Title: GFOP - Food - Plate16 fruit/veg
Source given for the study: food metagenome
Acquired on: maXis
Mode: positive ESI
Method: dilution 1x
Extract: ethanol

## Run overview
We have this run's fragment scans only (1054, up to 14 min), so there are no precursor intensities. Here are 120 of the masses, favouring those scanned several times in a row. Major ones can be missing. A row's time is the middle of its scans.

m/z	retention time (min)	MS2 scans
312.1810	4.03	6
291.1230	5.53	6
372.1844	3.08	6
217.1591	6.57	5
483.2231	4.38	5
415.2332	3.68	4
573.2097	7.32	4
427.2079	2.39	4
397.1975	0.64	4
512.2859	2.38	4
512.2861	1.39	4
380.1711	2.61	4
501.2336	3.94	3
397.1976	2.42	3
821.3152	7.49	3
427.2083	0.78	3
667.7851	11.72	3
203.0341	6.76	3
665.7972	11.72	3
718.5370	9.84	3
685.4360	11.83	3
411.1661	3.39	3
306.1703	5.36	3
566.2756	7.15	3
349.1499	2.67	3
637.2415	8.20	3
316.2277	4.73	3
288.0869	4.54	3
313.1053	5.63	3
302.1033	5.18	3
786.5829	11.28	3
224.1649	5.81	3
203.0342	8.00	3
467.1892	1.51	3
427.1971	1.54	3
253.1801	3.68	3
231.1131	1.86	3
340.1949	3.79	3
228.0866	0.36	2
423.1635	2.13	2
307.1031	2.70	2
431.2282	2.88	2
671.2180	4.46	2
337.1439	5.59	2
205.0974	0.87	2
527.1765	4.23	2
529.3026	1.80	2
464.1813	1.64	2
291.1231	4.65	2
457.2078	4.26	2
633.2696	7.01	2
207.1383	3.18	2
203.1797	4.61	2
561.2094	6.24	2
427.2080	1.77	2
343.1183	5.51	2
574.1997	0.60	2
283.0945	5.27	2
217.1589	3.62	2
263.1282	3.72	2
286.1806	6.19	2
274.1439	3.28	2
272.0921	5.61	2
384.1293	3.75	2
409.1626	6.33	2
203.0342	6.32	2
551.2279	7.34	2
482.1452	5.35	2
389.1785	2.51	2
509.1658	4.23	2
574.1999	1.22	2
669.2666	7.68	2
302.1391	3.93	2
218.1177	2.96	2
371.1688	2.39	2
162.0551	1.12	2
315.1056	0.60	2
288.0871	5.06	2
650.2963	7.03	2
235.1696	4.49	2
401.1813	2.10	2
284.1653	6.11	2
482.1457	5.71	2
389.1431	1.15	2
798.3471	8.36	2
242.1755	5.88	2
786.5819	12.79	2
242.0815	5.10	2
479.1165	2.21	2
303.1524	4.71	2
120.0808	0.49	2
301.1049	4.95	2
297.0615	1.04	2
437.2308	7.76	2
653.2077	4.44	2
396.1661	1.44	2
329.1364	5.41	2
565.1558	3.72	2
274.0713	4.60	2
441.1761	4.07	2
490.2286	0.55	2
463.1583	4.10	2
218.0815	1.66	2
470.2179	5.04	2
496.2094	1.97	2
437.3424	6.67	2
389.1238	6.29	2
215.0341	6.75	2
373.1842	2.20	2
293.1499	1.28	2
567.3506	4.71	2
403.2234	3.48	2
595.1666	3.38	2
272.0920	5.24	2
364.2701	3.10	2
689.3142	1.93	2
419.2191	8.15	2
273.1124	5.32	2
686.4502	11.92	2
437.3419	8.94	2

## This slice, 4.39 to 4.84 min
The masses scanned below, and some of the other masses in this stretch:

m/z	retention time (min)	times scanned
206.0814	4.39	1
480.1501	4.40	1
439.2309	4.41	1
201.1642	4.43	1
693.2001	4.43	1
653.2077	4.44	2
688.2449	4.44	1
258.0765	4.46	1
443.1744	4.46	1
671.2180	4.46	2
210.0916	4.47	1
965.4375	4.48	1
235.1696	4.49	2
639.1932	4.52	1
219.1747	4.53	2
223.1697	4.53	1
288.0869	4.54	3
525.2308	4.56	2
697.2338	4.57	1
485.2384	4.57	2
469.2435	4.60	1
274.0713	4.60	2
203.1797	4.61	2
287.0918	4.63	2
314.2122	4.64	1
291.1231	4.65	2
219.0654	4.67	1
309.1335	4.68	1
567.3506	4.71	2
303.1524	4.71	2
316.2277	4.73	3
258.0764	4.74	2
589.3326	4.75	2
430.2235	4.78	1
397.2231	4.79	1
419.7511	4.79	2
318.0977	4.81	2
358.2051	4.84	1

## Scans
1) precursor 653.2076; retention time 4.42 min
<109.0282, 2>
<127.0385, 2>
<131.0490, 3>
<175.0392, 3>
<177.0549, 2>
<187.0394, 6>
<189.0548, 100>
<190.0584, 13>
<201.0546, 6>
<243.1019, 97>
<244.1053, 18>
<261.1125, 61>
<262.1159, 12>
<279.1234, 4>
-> Ion formula C30H37O16+; adduct and structure open. Confidence 0.93.
Peaks: 261.1125 C15H17O4+ | 243.1019 C15H15O3+ | 201.0546 C12H9O3+ | 189.0548 C11H9O3+ | 187.0394 C11H7O3+

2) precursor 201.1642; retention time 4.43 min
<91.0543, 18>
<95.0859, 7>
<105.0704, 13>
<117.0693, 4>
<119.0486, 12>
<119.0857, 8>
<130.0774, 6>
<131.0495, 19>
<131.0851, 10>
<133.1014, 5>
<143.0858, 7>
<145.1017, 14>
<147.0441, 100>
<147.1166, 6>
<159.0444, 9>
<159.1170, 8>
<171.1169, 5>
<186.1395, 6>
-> Ion formula C15H21+; adduct and structure open. Much of the strong signal is not assigned to this ion.

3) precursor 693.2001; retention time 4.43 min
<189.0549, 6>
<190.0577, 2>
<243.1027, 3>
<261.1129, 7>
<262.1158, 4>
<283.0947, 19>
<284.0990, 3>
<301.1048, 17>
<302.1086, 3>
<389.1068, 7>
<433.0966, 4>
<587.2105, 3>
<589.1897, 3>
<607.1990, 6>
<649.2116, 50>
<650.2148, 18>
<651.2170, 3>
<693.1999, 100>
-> Likely formula C30H38O17 ([M+Na]+, ion C30H38NaO17+). Confidence 0.97.
Peaks: 693.1999 C30H38NaO17+ precursor | 649.2116 C29H38NaO15+ | 607.1990 C27H36NaO14+ | 587.2105 C28H36NaO12+ | 301.1048 C15H18NaO5+ | 283.0947 C15H16NaO4+ | 261.1129 C15H17O4+ | 189.0549 C11H9O3+

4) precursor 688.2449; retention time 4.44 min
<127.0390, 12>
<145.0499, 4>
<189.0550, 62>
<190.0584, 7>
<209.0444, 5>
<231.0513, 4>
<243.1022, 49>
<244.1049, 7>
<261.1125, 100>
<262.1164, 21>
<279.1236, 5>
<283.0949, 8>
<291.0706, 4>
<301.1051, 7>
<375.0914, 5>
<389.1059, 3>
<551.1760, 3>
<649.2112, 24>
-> Comes out with scan 3, and the two masses fit one molecule, C30H38O17, as [M+Na]+ there and [M+NH4]+ here. So this ion is probably C30H42NO17+.
Peaks: 375.0914 C15H19O11+ | 291.0706 C11H15O9+ | 279.1236 C15H19O5+ | 261.1125 C15H17O4+ | 243.1022 C15H15O3+ | 209.0444 C10H9O5+ | 189.0550 C11H9O3+ | 127.0390 C6H7O3+

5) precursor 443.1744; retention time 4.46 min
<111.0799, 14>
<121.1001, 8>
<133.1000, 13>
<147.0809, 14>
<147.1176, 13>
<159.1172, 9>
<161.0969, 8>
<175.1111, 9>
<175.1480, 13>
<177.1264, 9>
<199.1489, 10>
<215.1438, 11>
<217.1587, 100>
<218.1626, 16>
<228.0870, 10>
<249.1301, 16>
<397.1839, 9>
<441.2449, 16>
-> Low-mass fragments fit 159.1172 C12H15+.

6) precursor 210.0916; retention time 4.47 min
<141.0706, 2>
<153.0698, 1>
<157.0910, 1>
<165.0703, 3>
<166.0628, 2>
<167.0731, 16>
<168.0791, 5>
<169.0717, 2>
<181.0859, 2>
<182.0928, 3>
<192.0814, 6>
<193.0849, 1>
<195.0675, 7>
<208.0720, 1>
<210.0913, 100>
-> Likely formula C14H11NO ([M+H]+, ion C14H12NO+). Confidence 0.94.
Candidates for C14H11NO [M+H]+, with the chance of each: 10-Methyl-9(10H)-acridone, Cn1c2ccccc2c(=O)c2ccccc21: 0.13 | other: 0.87
Peaks: 210.0913 C14H12NO+ precursor | 195.0675 C13H9NO+• | 192.0814 C14H10N+ | 167.0731 C12H9N+• | 165.0703 C13H9+ | 153.0698 C12H9+ | 141.0706 C11H9+

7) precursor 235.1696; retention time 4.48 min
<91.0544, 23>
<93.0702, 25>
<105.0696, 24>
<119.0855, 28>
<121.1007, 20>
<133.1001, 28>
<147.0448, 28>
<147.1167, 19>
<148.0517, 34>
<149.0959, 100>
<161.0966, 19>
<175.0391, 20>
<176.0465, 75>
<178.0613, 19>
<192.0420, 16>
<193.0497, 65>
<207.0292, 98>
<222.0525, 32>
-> Best ion formula, uncertain: C15H23O2+. Much of the strong signal is not assigned to this ion.

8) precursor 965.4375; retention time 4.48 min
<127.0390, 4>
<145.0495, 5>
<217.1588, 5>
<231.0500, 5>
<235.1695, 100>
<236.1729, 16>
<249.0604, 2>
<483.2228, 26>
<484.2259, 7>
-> Likely formula C24H34O10 ([2M+H]+, ion C48H69O20+). Another ion of the same compound would help confirm this. Confidence 0.81.
Peaks: 483.2228 C24H35O10+ | 235.1695 C15H23O2+ | 231.0500 C9H11O7+ | 217.1588 C15H21O+ | 145.0495 C6H9O4+ | 127.0390 C6H7O3+

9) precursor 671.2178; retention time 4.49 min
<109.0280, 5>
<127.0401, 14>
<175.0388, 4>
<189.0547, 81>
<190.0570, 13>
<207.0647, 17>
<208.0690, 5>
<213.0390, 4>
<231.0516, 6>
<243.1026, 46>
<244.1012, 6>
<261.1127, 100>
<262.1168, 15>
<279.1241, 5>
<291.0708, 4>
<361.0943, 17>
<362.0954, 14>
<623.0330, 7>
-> Elutes with scan 3, and together they fit one molecule, C30H38O17, as [M+Na]+ there and [M+H]+ here. The ion is then C30H39O17+.
Peaks: 291.0708 C11H15O9+ | 261.1127 C15H17O4+ | 213.0390 C9H9O6+ | 207.0647 C11H11O4+ | 189.0547 C11H9O3+ | 175.0388 C10H7O3+ | 109.0280 C6H5O2+

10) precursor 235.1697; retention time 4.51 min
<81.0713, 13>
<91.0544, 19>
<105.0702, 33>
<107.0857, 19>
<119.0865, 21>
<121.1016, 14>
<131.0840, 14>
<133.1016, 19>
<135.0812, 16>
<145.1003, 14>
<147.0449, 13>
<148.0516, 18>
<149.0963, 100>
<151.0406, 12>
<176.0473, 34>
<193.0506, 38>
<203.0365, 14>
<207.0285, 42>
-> Best ion formula, uncertain: C15H23O2+. Confidence 0.69.
Peaks: 149.0963 C10H13O+ | 145.1003 C11H13+ | 135.0812 C9H11O+ | 133.1016 C10H13+ | 121.1016 C9H13+ | 119.0865 C9H11+ | 107.0857 C8H11+ | 105.0702 C8H9+ | 91.0544 C7H7+

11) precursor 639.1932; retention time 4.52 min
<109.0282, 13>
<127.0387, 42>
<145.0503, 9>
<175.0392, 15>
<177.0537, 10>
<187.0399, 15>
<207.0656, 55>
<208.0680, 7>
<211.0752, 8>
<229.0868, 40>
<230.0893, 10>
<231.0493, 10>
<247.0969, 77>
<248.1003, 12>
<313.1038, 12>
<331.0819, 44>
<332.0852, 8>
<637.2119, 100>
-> Best ion formula, uncertain: C29H35O16+. Confidence 0.70.
Peaks: 331.0819 C17H15O7+ | 247.0969 C14H15O4+ | 231.0493 C9H11O7+ | 229.0868 C14H13O3+ | 211.0752 C14H11O2+ | 207.0656 C11H11O4+ | 187.0399 C11H7O3+ | 177.0537 C10H9O3+ | 175.0392 C10H7O3+ | 145.0503 C6H9O4+ | 127.0387 C6H7O3+ | 109.0282 C6H5O2+

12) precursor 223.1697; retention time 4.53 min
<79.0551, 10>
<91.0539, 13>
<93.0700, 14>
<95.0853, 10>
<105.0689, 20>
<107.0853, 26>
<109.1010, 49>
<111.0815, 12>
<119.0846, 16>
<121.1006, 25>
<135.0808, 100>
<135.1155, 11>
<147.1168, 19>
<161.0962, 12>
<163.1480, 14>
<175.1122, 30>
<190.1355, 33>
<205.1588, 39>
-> Likely formula C14H22O2 ([M+H]+, ion C14H23O2+). Confidence 0.94.
Peaks: 205.1588 C14H21O+ | 190.1355 C13H18O+• | 175.1122 C12H15O+ | 163.1480 C12H19+ | 161.0962 C11H13O+ | 147.1168 C11H15+ | 135.0808 C9H11O+ | 121.1006 C9H13+ | 119.0846 C9H11+ | 109.1010 C8H13+ | 107.0853 C8H11+ | 105.0689 C8H9+ | 95.0853 C7H11+ | 93.0700 C7H9+ | 91.0539 C7H7+ | 79.0551 C6H7+

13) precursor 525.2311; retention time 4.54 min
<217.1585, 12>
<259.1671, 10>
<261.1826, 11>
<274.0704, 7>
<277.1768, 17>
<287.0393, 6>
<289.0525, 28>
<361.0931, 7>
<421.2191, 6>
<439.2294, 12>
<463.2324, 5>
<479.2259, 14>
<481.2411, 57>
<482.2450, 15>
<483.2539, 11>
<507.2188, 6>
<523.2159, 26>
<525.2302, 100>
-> Likely formula C24H38O11 ([M+Na]+, ion C24H38NaO11+). Confidence 0.88.
Peaks: 525.2302 C24H38NaO11+ precursor | 507.2188 C24H36NaO10+ | 481.2411 C23H38NaO9+ | 479.2259 C23H36NaO9+ | 439.2294 C21H36NaO8+ | 421.2191 C21H34NaO7+ | 289.0525 C9H14NaO9+ | 287.0393 C11H11O9+ | 277.1768 C15H26NaO3+ | 261.1826 C15H26NaO2+ | 259.1671 C15H24NaO2+ | 217.1585 C15H21O+

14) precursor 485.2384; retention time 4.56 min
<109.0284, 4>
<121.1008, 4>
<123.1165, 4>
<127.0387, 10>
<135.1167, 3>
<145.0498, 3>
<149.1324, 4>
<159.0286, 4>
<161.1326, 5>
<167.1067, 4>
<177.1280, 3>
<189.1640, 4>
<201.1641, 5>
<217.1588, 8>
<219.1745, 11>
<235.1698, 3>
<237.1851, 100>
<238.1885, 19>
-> Ion formula C24H37O10+; adduct and structure open. Confidence 0.99. Class: Prenol lipids.
Peaks: 237.1851 C15H25O2+ | 219.1745 C15H23O+ | 217.1588 C15H21O+ | 201.1641 C15H21+ | 161.1326 C12H17+ | 127.0387 C6H7O3+ | 123.1165 C9H15+

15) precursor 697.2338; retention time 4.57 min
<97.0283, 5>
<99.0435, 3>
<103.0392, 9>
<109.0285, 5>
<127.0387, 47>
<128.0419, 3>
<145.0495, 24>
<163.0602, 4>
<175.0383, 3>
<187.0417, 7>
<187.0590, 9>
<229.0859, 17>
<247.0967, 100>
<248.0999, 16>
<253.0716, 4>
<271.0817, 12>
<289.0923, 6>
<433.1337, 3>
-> Likely formula C32H40O17 ([M+H]+, ion C32H41O17+). Confidence 0.94.
Peaks: 289.0923 C12H17O8+ | 271.0817 C12H15O7+ | 247.0967 C14H15O4+ | 229.0859 C14H13O3+ | 163.0602 C6H11O5+ | 145.0495 C6H9O4+ | 127.0387 C6H7O3+ | 109.0285 C6H5O2+ | 103.0392 C4H7O3+ | 97.0283 C5H5O2+

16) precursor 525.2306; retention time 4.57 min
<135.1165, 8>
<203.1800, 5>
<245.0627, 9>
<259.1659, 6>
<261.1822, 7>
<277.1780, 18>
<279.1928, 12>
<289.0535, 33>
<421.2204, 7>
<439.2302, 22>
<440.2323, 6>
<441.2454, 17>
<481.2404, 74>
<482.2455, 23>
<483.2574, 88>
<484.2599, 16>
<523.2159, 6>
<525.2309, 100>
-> Likely formula C24H38O11 ([M+Na]+, ion C24H38NaO11+). Confidence 0.95.
Peaks: 525.2309 C24H38NaO11+ precursor | 481.2404 C23H38NaO9+ | 441.2454 C21H38NaO8+ | 439.2302 C21H36NaO8+ | 289.0535 C9H14NaO9+ | 279.1928 C15H28NaO3+ | 277.1780 C15H26NaO3+ | 261.1822 C15H26NaO2+ | 259.1659 C15H24NaO2+ | 245.0627 C8H14NaO7+ | 203.1800 C15H23+ | 135.1165 C10H15+

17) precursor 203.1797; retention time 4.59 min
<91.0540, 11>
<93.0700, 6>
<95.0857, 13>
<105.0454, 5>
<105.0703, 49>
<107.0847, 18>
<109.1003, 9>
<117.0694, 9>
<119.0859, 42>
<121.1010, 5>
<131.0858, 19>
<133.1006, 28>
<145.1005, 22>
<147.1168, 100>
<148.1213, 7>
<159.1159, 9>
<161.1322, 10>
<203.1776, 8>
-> Ion formula C15H23+; adduct and structure open. Confidence 1.00.
Peaks: 203.1776 C15H23+ precursor | 161.1322 C12H17+ | 159.1159 C12H15+ | 147.1168 C11H15+ | 145.1005 C11H13+ | 133.1006 C10H13+ | 131.0858 C10H11+ | 121.1010 C9H13+ | 119.0859 C9H11+ | 117.0694 C9H9+ | 109.1003 C8H13+ | 107.0847 C8H11+ | 105.0703 C8H9+ | 95.0857 C7H11+ | 93.0700 C7H9+ | 91.0540 C7H7+

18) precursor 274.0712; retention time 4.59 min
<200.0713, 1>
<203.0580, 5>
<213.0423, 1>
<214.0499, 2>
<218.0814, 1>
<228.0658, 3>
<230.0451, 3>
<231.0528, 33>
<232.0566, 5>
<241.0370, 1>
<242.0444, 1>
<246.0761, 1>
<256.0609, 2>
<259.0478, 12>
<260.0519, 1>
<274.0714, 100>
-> Likely formula C14H11NO5 ([M+H]+, ion C14H12NO5+). Confidence 0.99.
Peaks: 274.0714 C14H12NO5+ precursor | 259.0478 C13H9NO5+• | 256.0609 C14H10NO4+ | 242.0444 C13H8NO4+ | 231.0528 C12H9NO4+• | 230.0451 C12H8NO4+ | 228.0658 C13H10NO3+ | 214.0499 C12H8NO3+ | 203.0580 C11H9NO3+•

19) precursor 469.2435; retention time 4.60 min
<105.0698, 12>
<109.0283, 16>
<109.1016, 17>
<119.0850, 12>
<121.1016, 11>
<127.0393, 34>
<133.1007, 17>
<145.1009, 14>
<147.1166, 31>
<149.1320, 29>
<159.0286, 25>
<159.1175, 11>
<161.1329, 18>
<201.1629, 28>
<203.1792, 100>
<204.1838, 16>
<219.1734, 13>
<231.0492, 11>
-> Ion formula C24H37O9+; adduct and structure open. Confidence 0.97.
Peaks: 231.0492 C9H11O7+ | 219.1734 C15H23O+ | 203.1792 C15H23+ | 201.1629 C15H21+ | 161.1329 C12H17+ | 159.1175 C12H15+ | 159.0286 C6H7O5+ | 149.1320 C11H17+ | 147.1166 C11H15+ | 145.1009 C11H13+ | 133.1007 C10H13+ | 127.0393 C6H7O3+ | 121.1016 C9H13+ | 119.0850 C9H11+ | 109.1016 C8H13+ | 109.0283 C6H5O2+ | 105.0698 C8H9+

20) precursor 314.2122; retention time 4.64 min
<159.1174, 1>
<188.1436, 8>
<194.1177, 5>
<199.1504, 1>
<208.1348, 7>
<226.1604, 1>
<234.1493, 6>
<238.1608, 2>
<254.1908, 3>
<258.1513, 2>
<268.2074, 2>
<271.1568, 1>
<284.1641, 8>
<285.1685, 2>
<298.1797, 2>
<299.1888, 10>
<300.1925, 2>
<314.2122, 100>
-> Ion formula C20H28NO2+; adduct and structure open. Confidence 0.90.
Peaks: 314.2122 C20H28NO2+ precursor | 299.1888 C19H25NO2+• | 298.1797 C19H24NO2+ | 284.1641 C18H22NO2+ | 271.1568 C17H21NO2+• | 254.1908 C18H24N+ | 234.1493 C14H20NO2+ | 194.1177 C11H16NO2+ | 188.1436 C13H18N+ | 159.1174 C12H15+

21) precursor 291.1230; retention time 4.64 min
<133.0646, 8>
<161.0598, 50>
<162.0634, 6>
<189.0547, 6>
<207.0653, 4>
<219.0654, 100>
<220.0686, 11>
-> Likely formula C16H18O5 ([M+H]+, ion C16H19O5+). Confidence 0.84. Class: Coumarins and derivatives.
Candidates, with the chance of each: Isosibiricin, COc1cc(OC)c2ccc(=O)oc2c1CC(=O)C(C)C as [M+H]+: 0.10 | Sibiricin, COc1cc(OC)c2ccc(=O)oc2c1CC1OC1(C)C as [M+H]+: 0.04 | Isomexoticin, COc1cc(OC)c2ccc(=O)oc2c1CC(O)C(C)(C)O as [M+H-H2O]+: 0.03 | other: 0.83
Peaks: 219.0654 C12H11O4+ | 207.0653 C11H11O4+ | 189.0547 C11H9O3+ | 161.0598 C10H9O2+ | 133.0646 C9H9O+

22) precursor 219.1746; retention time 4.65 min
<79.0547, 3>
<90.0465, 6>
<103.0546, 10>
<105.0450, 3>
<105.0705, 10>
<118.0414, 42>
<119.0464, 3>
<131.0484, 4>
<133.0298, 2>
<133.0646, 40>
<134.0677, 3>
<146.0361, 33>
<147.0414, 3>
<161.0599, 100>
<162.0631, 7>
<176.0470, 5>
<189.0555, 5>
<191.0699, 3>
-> Ion formula C15H23O+; adduct and structure open. Another ion of the same compound would help confirm this. Much of the strong signal is not assigned to this ion.

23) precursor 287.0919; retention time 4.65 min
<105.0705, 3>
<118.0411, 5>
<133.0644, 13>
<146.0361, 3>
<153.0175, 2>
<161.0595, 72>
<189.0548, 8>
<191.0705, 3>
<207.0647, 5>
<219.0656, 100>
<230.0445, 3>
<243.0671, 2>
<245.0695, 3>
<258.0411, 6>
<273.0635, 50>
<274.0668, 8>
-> Ion formula C16H15O5+; adduct and structure open. Confidence 1.00.
Peaks: 219.0656 C12H11O4+ | 207.0647 C11H11O4+ | 189.0548 C11H9O3+ | 161.0595 C10H9O2+ | 133.0644 C9H9O+

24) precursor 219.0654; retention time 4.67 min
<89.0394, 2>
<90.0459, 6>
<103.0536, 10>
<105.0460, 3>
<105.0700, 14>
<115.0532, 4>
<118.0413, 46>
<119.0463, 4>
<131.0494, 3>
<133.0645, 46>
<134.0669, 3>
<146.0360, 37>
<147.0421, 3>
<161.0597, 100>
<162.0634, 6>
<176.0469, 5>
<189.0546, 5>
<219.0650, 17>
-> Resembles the [M+H]+ spectrum of Anhydrobrazilic Acid (COc1ccc2c(=O)c(CC(=O)O)coc2c1, m/z 235.0601); the precursor differs by -O. Formula C12H10O4, [M+H]+. Likely change: one oxygen fewer (a deoxy form). The formula is firmer than the structure.
Peaks: 219.0650 C12H11O4+ precursor | 189.0546 C11H9O3+ | 161.0597 C10H9O2+ | 146.0360 C9H6O2+• | 133.0645 C9H9O+ | 118.0413 C8H6O+• | 115.0532 C9H7+ | 105.0700 C8H9+ | 103.0536 C8H7+ | 89.0394 C7H5+

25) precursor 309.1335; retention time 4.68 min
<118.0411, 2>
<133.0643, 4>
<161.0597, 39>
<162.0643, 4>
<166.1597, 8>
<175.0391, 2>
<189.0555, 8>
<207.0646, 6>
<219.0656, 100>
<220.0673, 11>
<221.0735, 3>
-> [M+H]+ of C16H20O6; best candidate, uncertain: Isomexoticin, COc1cc(OC)c2ccc(=O)oc2c1CC(O)C(C)(C)O. Confidence 0.61. Class: Coumarins and derivatives.
Candidates for C16H20O6 [M+H]+, with the chance of each: Isomexoticin, COc1cc(OC)c2ccc(=O)oc2c1CC(O)C(C)(C)O: 0.61 | other: 0.39
Peaks: 219.0656 C12H11O4+ | 207.0646 C11H11O4+ | 189.0555 C11H9O3+ | 161.0597 C10H9O2+ | 133.0643 C9H9O+

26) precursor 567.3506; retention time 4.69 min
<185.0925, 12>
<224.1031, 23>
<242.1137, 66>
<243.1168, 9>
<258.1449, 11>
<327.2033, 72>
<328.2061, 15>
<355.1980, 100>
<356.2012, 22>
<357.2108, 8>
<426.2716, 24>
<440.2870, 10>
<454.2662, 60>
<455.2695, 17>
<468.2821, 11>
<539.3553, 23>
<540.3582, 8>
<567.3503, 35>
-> Likely formula C27H46N6O7 ([M+H]+, ion C27H47N6O7+). Confidence 1.00. Class: Carboxylic acids and derivatives.
Candidates for C27H46N6O7 [M+H]+, with the chance of each: Cyclo(glycylleucylvalylleucylprolylseryl), CC(C)CC1N=C(O)C(C(C)C)N=C(O)C(CC(C)C)N=C(O)CN=C(O)C(CO)N=C(O)C2CCCN2C1=O: 0.09 | CCC(C)C1NC(=O)CNC(=O)C(CO)NC(=O)C2CCCN2C(=O)C(C(C)CC)NC(=O)C(C(C)C)NC1=O (in silico): 0.06 | other: 0.85
Peaks: 567.3503 C27H47N6O7+ precursor | 539.3553 C26H47N6O6+ | 468.2821 C22H38N5O6+ | 454.2662 C21H36N5O6+ | 440.2870 C21H38N5O5+ | 426.2716 C20H36N5O5+ | 355.1980 C16H27N4O5+ | 327.2033 C15H27N4O4+ | 258.1449 C11H20N3O4+ | 242.1137 C10H16N3O4+ | 224.1031 C10H14N3O3+ | 185.0925 C8H13N2O3+

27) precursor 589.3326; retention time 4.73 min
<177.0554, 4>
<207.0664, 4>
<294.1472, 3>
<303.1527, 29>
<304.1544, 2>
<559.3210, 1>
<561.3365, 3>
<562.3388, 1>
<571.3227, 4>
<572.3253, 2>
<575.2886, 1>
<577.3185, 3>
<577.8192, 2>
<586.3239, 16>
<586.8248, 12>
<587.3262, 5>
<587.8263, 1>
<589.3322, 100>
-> Comes out with scan 26, and the two masses fit one molecule, C27H46N6O7, as [M+H]+ there and [M+Na]+ here. That would make the ion C27H46N6NaO7+.
Peaks: 589.3322 C27H46N6NaO7+ precursor | 571.3227 C27H44N6NaO6+ | 561.3365 C26H46N6NaO6+ | 559.3210 C26H44N6NaO6+ | 207.0664 C12H7N4+ | 177.0554 C10H9O3+

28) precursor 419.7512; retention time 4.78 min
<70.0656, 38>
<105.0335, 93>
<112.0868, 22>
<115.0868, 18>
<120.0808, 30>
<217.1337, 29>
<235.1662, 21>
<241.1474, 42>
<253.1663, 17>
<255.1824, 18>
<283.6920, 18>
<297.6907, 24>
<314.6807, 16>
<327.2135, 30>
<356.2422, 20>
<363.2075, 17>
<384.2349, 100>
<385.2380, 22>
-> Low-mass fragments fit 120.0808 C8H10N+, 115.0868 C5H11N2O+, 112.0868 C5H10N3+, 70.0656 C4H8N+.

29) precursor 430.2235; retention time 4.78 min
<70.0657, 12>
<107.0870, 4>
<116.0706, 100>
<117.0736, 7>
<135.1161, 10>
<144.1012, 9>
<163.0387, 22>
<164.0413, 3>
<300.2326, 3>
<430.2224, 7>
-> Likely formula C24H31NO6 ([M+H]+, ion C24H32NO6+). Confidence 0.84. Class: Carboxylic acids and derivatives.
Peaks: 430.2224 C24H32NO6+ precursor | 163.0387 C9H7O3+ | 144.1012 C7H14NO2+ | 135.1161 C10H15+ | 116.0706 C5H10NO2+ | 70.0657 C4H8N+

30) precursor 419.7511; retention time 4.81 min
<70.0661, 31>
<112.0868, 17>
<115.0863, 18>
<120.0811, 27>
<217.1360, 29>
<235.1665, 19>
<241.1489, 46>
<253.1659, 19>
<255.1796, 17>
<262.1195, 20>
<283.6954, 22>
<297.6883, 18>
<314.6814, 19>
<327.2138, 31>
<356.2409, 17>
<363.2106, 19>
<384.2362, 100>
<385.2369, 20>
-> Low-mass fragments fit 120.0811 C8H10N+, 115.0863 C5H11N2O+, 112.0868 C5H10N3+.

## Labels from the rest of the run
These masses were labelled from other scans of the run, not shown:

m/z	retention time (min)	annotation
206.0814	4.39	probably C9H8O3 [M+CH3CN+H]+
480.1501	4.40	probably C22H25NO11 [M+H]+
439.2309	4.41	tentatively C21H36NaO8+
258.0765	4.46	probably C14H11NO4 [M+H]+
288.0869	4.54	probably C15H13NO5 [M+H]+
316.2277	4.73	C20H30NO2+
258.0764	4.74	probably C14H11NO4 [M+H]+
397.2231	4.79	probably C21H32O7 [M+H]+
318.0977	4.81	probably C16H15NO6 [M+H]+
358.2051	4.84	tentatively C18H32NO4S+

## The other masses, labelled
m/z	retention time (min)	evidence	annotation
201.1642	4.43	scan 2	probably C15H21+ (the spectrum may be mixed)
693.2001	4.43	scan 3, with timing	probably [M+Na]+ of the molecule that gives 671.2180 (C30H38O17)
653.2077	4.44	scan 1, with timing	probably [M+H-H2O]+ of the molecule that gives 671.2180 (C30H38O17)
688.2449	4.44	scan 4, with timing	probably [M+NH4]+ of the molecule that gives 671.2180 (C30H38O17)
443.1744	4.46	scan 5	not assigned
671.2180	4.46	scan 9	probably C30H38O17 [M+H]+
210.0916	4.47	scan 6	probably C14H11NO [M+H]+
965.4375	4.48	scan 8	probably C24H34O10 [2M+H]+
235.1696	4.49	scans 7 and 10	tentatively C15H23O2+ (the spectrum may be mixed)
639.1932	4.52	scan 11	tentatively C29H35O16+
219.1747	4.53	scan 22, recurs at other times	probably C15H23O+ (the spectrum may be mixed) (perhaps background, or a peak's tail)
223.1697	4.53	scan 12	probably C14H22O2 [M+H]+
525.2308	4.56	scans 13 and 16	probably C24H38O11 [M+Na]+
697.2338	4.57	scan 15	probably C32H40O17 [M+H]+
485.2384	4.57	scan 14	C24H37O10+
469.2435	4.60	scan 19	C24H37O9+
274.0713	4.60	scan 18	probably C14H11NO5 [M+H]+
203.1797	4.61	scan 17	C15H23+
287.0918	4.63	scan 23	C16H15O5+
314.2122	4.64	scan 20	C20H28NO2+
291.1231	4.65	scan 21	probably C16H18O5 [M+H]+
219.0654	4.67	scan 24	probably C12H10O4 [M+H]+
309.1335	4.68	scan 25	tentatively Isomexoticin, C16H20O6 [M+H]+
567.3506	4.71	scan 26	probably C27H46N6O7 [M+H]+
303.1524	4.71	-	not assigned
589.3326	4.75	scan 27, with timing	probably [M+Na]+ of the molecule that gives 567.3506 (C27H46N6O7)
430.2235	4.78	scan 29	probably C24H31NO6 [M+H]+
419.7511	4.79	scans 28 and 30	not assigned

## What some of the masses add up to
- At 4.46 min, 4 masses probably come from one molecule, C30H38O17: 671.2180 [M+H]+, 693.2001 [M+Na]+, 688.2449 [M+NH4]+ and 653.2077 [M+H-H2O]+.
- At 4.71 min, 2 masses probably come from one molecule, C27H46N6O7: 567.3506 [M+H]+ and 589.3326 [M+Na]+.